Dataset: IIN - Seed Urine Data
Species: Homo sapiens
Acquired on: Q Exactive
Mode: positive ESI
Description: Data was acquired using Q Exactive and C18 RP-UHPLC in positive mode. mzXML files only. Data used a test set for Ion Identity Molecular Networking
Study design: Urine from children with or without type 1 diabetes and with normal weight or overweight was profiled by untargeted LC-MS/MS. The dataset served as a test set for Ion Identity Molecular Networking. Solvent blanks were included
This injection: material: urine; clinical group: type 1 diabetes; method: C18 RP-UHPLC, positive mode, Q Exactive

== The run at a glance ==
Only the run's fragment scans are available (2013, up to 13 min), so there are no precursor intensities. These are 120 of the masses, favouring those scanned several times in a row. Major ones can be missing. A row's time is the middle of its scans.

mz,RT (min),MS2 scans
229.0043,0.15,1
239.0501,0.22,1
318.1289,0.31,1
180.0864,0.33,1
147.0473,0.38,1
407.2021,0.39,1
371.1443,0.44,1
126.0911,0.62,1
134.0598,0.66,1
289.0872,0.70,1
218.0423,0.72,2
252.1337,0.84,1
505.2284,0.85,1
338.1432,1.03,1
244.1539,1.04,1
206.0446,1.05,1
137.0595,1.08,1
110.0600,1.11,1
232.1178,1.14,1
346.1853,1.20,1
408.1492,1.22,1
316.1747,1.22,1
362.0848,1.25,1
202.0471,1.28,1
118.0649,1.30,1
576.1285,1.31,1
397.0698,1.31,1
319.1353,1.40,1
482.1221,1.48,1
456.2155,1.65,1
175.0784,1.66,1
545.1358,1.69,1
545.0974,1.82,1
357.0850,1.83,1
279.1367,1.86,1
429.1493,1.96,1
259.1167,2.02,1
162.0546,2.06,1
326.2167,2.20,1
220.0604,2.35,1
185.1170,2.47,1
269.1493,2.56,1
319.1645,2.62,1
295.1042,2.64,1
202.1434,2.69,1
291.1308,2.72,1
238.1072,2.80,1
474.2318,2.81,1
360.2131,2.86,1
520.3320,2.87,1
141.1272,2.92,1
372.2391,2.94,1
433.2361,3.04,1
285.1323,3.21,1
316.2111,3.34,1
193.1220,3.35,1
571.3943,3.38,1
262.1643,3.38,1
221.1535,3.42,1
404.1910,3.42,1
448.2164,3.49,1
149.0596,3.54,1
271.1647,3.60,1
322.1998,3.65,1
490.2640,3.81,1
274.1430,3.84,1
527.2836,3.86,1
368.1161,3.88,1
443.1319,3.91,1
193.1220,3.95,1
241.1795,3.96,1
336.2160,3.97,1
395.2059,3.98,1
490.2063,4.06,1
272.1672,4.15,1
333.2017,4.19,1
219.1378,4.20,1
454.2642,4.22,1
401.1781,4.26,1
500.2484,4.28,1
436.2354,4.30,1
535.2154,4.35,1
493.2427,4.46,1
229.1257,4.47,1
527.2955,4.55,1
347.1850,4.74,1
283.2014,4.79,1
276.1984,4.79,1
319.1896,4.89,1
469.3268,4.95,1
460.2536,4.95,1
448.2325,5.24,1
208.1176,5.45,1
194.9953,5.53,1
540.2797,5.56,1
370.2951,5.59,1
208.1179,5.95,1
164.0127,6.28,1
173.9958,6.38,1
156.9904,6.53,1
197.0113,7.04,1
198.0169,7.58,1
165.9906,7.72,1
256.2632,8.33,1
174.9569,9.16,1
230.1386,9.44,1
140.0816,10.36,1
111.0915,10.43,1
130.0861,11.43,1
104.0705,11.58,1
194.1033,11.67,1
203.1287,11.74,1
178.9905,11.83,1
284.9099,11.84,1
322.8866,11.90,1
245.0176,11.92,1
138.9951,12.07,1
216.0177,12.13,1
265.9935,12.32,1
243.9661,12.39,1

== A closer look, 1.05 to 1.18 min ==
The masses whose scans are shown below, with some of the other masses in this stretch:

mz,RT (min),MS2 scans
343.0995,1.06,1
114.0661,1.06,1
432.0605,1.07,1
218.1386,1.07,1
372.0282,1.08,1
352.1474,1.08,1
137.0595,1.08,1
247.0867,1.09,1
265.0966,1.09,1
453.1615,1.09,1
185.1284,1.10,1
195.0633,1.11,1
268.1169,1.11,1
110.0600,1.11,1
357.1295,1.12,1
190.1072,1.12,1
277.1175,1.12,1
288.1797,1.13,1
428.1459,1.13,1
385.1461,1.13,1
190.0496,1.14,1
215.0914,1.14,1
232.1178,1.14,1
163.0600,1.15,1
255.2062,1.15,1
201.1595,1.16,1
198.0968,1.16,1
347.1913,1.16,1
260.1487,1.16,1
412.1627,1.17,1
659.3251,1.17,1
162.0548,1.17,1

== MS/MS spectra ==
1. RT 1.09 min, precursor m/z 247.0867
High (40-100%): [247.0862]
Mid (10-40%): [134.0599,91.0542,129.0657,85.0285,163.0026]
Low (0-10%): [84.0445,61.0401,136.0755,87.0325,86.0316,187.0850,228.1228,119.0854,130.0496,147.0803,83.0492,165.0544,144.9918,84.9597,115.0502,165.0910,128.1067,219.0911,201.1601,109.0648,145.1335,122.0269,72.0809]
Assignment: Tentative composition C16H11N2O+. Another ion of the same compound would help confirm this.

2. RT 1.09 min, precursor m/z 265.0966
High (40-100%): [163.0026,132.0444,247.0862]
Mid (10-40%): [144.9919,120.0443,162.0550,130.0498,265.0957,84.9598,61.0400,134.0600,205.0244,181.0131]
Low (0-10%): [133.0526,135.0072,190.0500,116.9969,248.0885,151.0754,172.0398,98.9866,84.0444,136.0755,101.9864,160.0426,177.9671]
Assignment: C16H13N2O2+; most likely C16H12N2O2 as [M+H]+. No structure assigned.
Possible structures for C16H12N2O2 [M+H]+ (probability):
0.29 2-(3-oxo-1,2-dihydroindol-2-yl)-1,2-dihydroindol-3-one, O=C1c2ccccc2NC1C1Nc2ccccc2C1=O
0.05 3-(2-oxo-1,3-dihydroindol-3-yl)-1,3-dihydroindol-2-one, O=C1Nc2ccccc2C1C1C(=O)Nc2ccccc21
0.04 1-(3-oxo-1,2-dihydroindol-2-yl)-2H-indol-3-one, O=C1CN(C2Nc3ccccc3C2=O)c2ccccc21
0.62 none of these
Fragment ions:
m/z 265.0957 C16H13N2O2+ (precursor)
m/z 247.0862 C16H11N2O+ (H2O lost)
m/z 172.0398 C10H6NO2+ (C6H7N lost)
m/z 162.0550 C9H8NO2+
m/z 134.0600 C8H8NO+
m/z 132.0444 C8H6NO+
m/z 120.0443 C7H6NO+
m/z 84.0444 C4H6NO+

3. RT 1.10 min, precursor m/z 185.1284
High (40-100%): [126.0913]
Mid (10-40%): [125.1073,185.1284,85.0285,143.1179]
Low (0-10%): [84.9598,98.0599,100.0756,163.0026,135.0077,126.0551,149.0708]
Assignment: Tentatively N-[3-(2-oxopyrrolidin-1-yl)propyl]acetamide, CC(=O)NCCCN1CCCC1=O or a related isomer (C9H16N2O2, [M+H]+).
Possible structures for C9H16N2O2 [M+H]+ (probability):
0.48 N-[3-(2-oxopyrrolidin-1-yl)propyl]acetamide, CC(=O)NCCCN1CCCC1=O
0.52 none of these
Fragment ions:
m/z 185.1284 C9H17N2O2+ (precursor)
m/z 143.1179 C7H15N2O+ (C2H2O lost)
m/z 126.0913 C7H12NO+ (C2H5NO lost)
m/z 126.0551 C6H8NO2+ (C3H9N lost)
m/z 125.1073 C7H13N2+ (C2H4O2 lost)
m/z 100.0756 C5H10NO+ (C4H7NO lost)
m/z 98.0599 C5H8NO+ (C4H9NO lost)
m/z 85.0285 C4H5O2+

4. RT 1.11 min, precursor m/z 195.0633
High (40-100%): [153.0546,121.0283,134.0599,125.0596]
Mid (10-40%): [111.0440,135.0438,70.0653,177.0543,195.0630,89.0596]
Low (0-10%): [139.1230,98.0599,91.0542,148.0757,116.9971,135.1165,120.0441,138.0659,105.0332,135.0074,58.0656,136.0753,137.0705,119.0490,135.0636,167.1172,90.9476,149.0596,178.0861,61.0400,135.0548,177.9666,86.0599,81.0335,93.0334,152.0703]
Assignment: Fragments with one fitting formula: 153.0546 C8H9O3+, 138.0659 C6H8N3O+, 125.0596 C7H9O2+, 111.0440 C6H7O2+, 91.0542 C7H7+, 89.0596 C4H9O2+, 58.0656 C3H8N+. Formula: undetermined. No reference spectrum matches.

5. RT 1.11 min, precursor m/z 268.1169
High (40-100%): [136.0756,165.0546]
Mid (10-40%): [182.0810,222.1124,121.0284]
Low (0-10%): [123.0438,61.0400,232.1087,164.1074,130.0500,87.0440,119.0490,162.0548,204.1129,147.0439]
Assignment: Tentatively O=C(CCCO)NC(Cc1ccc(O)cc1)C(=O)O or a related isomer (C13H17NO5, [M+H]+). Likely class: Carboxylic acids and derivatives.
Fragment ions:
m/z 222.1124 C12H16NO3+ (CH2O2 lost)
m/z 182.0810 C9H12NO3+ (C4H6O2 lost)
m/z 165.0546 C9H9O3+
m/z 164.1074 C10H14NO+
m/z 162.0548 C9H8NO2+
m/z 147.0439 C9H7O2+
m/z 136.0756 C8H10NO+
m/z 130.0500 C5H8NO3+
m/z 123.0438 C7H7O2+
m/z 121.0284 C7H5O2+
m/z 119.0490 C8H7O+
m/z 87.0440 C4H7O2+

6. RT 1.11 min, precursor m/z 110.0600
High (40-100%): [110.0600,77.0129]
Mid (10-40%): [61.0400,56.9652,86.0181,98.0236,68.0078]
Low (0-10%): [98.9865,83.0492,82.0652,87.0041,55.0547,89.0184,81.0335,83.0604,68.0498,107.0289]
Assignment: Tentative composition C6H8NO+. Some main peaks are unassigned, so the spectrum may be mixed.

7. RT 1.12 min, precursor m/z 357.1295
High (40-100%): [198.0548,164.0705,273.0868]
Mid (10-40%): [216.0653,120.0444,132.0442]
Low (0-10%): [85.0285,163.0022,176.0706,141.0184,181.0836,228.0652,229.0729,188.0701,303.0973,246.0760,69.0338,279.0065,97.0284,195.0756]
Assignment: Probably not a sample metabolite as such: calcium adduct ion, CaC11H27NO9+.

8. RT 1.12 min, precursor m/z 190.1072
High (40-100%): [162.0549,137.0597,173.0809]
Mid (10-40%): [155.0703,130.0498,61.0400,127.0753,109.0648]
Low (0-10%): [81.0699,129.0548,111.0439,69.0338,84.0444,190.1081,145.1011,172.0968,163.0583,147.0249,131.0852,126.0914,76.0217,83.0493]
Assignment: C8H16NO4+; most likely C8H12O4 as [M+NH4]+. No structure assigned.
Fragment ions:
m/z 190.1081 C8H16NO4+ (precursor)
m/z 173.0809 C8H13O4+ (NH3 lost)
m/z 172.0968 C8H14NO3+ (H2O lost)
m/z 155.0703 C8H11O3+ (H2O + NH3 lost)
m/z 137.0597 C8H9O2+ (2 H2O + NH3 lost)
m/z 129.0548 C6H9O3+ (C2H7NO lost)
m/z 127.0753 C7H11O2+ (CH5NO2 lost)
m/z 111.0439 C6H7O2+
m/z 109.0648 C7H9O+
m/z 83.0493 C5H7O+
m/z 81.0699 C6H9+
m/z 69.0338 C4H5O+

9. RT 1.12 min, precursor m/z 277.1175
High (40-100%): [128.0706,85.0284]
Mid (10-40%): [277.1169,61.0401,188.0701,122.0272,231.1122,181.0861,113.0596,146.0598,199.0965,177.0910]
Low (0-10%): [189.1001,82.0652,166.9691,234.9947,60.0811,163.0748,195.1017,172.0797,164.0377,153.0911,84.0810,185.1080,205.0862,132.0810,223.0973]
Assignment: Tentative composition C14H17N2O4+.
Fragment ions:
m/z 277.1169 C14H17N2O4+ (precursor)
m/z 231.1122 C13H15N2O2+ (CH2O2 lost)
m/z 223.0973 C12H15O4+ (C2H2N2 lost)
m/z 205.0862 C12H13O3+ (C2H4N2O lost)
m/z 199.0965 C10H15O4+ (C4H2N2 lost)
m/z 195.1017 C11H15O3+ (C3H2N2O lost)
m/z 188.0701 C11H10NO2+ (C3H7NO2 lost)
m/z 185.1080 C12H13N2+ (C2H4O4 lost)
m/z 181.0861 C10H13O3+ (C4H4N2O lost)
m/z 177.0910 C11H13O2+
m/z 163.0748 C10H11O2+
m/z 153.0911 C9H13O2+
m/z 146.0598 C9H8NO+
m/z 132.0810 C9H10N+
m/z 128.0706 C6H10NO2+
m/z 113.0596 C6H9O2+
m/z 85.0284 C4H5O2+
m/z 84.0810 C5H10N+
m/z 82.0652 C5H8N+
m/z 60.0811 C3H10N+

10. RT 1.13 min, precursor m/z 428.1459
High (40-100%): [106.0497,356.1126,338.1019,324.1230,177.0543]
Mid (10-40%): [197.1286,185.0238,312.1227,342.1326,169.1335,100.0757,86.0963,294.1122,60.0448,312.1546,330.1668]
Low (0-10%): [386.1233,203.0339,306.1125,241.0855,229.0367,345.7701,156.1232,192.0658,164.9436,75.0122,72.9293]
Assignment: Fragments with one fitting formula: 169.1335 C9H17N2O+, 106.0497 C3H8NO3+, 100.0757 C5H10NO+, 86.0963 C5H12N+, 60.0448 C2H6NO+. Commonly read as 86.0963 (leucine or isoleucine immonium), though other structures fit. Formula: undetermined. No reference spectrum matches.

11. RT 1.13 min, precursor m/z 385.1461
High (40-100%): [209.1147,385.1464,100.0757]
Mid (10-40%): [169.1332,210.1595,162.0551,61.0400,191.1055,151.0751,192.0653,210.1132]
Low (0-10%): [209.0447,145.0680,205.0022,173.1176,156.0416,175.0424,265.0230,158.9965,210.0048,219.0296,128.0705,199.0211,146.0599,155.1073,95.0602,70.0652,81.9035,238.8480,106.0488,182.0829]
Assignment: Mass differences fit C6H8O6 to 209.1147, C12H20O10 to 61.0400. Fragments with one fitting formula: 173.1176 C9H17O3+, 169.1332 C9H17N2O+, 128.0705 C6H10NO2+, 100.0757 C5H10NO+. Formula: undetermined. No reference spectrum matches.

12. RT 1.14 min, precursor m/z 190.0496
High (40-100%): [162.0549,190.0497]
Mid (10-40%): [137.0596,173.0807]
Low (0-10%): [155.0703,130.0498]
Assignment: [M+H]+ of C10H7NO3; best candidate, uncertain: Kynurenic acid, O=C(O)c1cc(=O)c2ccccc2[nH]1. A better scan would help confirm this.
Possible structures for C10H7NO3 [M+H]+ (probability):
0.59 Kynurenic acid, O=C(O)c1cc(=O)c2ccccc2[nH]1
0.06 8-hydroxy-2-quinolinecarboxylic acid, O=C(O)c1ccc2cccc(O)c2n1
0.35 none of these
Fragment ions:
m/z 190.0497 C10H8NO3+ (precursor)
m/z 162.0549 C9H8NO2+ (CO lost)

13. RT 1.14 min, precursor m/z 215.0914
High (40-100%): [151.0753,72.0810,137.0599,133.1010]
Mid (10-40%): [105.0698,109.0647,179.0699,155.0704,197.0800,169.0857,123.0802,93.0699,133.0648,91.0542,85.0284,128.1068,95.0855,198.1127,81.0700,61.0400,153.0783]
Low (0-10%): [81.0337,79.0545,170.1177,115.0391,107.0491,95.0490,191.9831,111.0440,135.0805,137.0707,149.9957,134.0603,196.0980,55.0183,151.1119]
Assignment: C10H15O5+; most likely C10H14O5 as [M+H]+. No structure assigned.
Fragment ions:
m/z 197.0800 C10H13O4+ (H2O lost)
m/z 179.0699 C10H11O3+ (2 H2O lost)
m/z 169.0857 C9H13O3+ (CH2O2 lost)
m/z 155.0704 C8H11O3+ (C2H4O2 lost)
m/z 151.0753 C9H11O2+ (CH2O2 + H2O lost)
m/z 137.0599 C8H9O2+ (C2H6O3 lost)
m/z 135.0805 C9H11O+ (CH4O4 lost)
m/z 133.0648 C9H9O+
m/z 123.0802 C8H11O+ (C2H4O4 lost)
m/z 115.0391 C5H7O3+
m/z 111.0440 C6H7O2+
m/z 109.0647 C7H9O+
m/z 107.0491 C7H7O+
m/z 105.0698 C8H9+
m/z 95.0855 C7H11+
m/z 95.0490 C6H7O+
m/z 93.0699 C7H9+
m/z 91.0542 C7H7+
m/z 85.0284 C4H5O2+
m/z 81.0700 C6H9+
m/z 81.0337 C5H5O+
m/z 79.0545 C6H7+
m/z 55.0183 C3H3O+

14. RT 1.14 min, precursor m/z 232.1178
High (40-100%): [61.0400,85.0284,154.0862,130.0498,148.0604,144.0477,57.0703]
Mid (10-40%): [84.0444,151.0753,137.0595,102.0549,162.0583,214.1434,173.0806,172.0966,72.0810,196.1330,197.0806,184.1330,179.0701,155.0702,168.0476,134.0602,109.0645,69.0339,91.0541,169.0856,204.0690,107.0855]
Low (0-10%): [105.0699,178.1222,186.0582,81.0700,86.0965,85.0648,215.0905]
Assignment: Appears at about the same time as scan 13, and the two masses fit one molecule, C10H14O5, as [M+H]+ there and [M+NH4]+ here. So this ion is probably C10H18NO5+.
Possible structures for C10H17NO5 [M+H]+ (probability):
0.19 CC(C)CC(=O)NC(CCC(=O)O)C(=O)O
0.10 2-(2-methylbutanoylamino)pentanedioic acid, CCC(C)C(=O)NC(CCC(=O)O)C(=O)O
0.71 none of these
Fragment ions:
m/z 215.0905 C10H15O5+ (NH3 lost)
m/z 197.0806 C10H13O4+ (H2O + NH3 lost)
m/z 179.0701 C10H11O3+ (2 H2O + NH3 lost)
m/z 173.0806 C8H13O4+ (C2H5NO lost)
m/z 172.0966 C8H14NO3+ (C2H4O2 lost)
m/z 169.0856 C9H13O3+ (CH5NO2 lost)
m/z 155.0702 C8H11O3+ (C2H7NO2 lost)
m/z 154.0862 C8H12NO2+ (C2H6O3 lost)
m/z 151.0753 C9H11O2+
m/z 148.0604 C5H10NO4+ (C5H8O lost)
m/z 137.0595 C8H9O2+
m/z 134.0602 C8H8NO+
m/z 130.0498 C5H8NO3+
m/z 109.0645 C7H9O+
m/z 107.0855 C8H11+
m/z 105.0699 C8H9+
m/z 102.0549 C4H8NO2+
m/z 91.0541 C7H7+
m/z 86.0965 C5H12N+
m/z 85.0648 C5H9O+
m/z 85.0284 C4H5O2+
m/z 84.0444 C4H6NO+
m/z 81.0700 C6H9+
m/z 72.0810 C4H10N+
m/z 69.0339 C4H5O+
m/z 57.0703 C4H9+

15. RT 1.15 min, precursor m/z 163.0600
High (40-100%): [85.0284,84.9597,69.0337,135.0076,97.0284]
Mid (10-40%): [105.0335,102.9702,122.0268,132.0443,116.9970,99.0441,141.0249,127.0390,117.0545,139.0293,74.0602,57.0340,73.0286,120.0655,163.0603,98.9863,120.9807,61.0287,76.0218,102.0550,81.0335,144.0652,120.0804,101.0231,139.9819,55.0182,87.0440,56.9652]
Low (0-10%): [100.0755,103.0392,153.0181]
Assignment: Mass differences fit 2 H2O to 127.0390, CH2O2 to 117.0545, CH2O2 + H2O to 99.0441. Fragments with one fitting formula: 117.0545 C5H9O3+, 103.0392 C4H7O3+, 102.0550 C4H8NO2+, 101.0231 C4H5O3+, 100.0755 C5H10NO+, 99.0441 C5H7O2+, 97.0284 C5H5O2+, 87.0440 C4H7O2+, 85.0284 C4H5O2+, 73.0286 C3H5O2+, 69.0337 C4H5O+, 61.0287 C2H5O2+, 57.0340 C3H5O+, 55.0182 C3H3O+. Formula: undetermined. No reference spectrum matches.

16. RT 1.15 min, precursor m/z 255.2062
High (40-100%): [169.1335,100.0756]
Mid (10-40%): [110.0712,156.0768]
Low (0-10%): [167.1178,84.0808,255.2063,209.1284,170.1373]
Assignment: Tentative composition C14H27N2O2+.
Fragment ions:
m/z 255.2063 C14H27N2O2+ (precursor)
m/z 169.1335 C9H17N2O+ (C5H10O lost)
m/z 167.1178 C9H15N2O+ (C5H12O lost)
m/z 100.0756 C5H10NO+
m/z 84.0808 C5H10N+

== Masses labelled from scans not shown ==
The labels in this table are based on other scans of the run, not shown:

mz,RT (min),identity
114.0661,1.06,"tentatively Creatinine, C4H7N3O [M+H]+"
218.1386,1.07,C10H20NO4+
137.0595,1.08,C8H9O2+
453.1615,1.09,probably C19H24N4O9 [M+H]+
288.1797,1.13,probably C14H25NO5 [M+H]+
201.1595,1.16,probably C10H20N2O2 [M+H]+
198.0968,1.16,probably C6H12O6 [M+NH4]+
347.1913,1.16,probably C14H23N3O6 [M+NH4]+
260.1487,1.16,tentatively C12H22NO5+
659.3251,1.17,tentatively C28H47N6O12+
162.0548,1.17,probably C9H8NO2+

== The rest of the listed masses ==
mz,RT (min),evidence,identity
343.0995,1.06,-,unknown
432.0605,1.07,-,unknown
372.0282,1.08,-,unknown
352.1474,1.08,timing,probably [M+Na]+ of the molecule that gives 347.1913 (C14H23N3O6)
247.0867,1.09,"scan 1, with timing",probably [M+H-H2O]+ of the molecule that gives 265.0966 (C16H12N2O2)
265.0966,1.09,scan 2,probably C16H12N2O2 [M+H]+
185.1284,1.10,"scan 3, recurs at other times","tentatively N-[3-(2-oxopyrrolidin-1-yl)propyl]acetamide or an isomer, C9H16N2O2 [M+H]+ (perhaps background, or a peak's tail)"
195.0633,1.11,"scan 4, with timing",probably [M+Na]+ of the molecule that gives 190.1072 (C8H12O4)
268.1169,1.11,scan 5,"tentatively O=C(CCCO)NC(Cc1ccc(O)cc1)C(=O)O or an isomer, C13H17NO5 [M+H]+"
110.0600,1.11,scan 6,tentatively C6H8NO+ (the spectrum may be mixed)
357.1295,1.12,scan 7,probably a calcium adduct ion
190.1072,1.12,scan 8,probably C8H12O4 [M+NH4]+
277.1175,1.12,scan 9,tentatively C14H17N2O4+
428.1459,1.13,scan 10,unknown
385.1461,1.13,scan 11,unknown
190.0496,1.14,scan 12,"tentatively Kynurenic acid, C10H7NO3 [M+H]+"
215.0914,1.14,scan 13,probably C10H14O5 [M+H]+
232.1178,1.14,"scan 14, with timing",probably [M+NH4]+ of the molecule that gives 215.0914 (C10H14O5)
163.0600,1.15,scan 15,unknown
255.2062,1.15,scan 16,tentatively C14H27N2O2+
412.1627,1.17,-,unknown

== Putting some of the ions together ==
- At 1.09 min, 2 masses probably come from one molecule, C16H12N2O2: 265.0966 [M+H]+ and 247.0867 [M+H-H2O]+.
- At 1.12 min, 2 masses probably come from one molecule, C8H12O4: 190.1072 [M+NH4]+ and 195.0633 [M+Na]+.
- At 1.14 min, 2 masses probably come from one molecule, C10H14O5: 215.0914 [M+H]+ and 232.1178 [M+NH4]+.
- At 1.16 min, 2 masses probably come from one molecule, C14H23N3O6: 347.1913 [M+NH4]+ and 352.1474 [M+Na]+.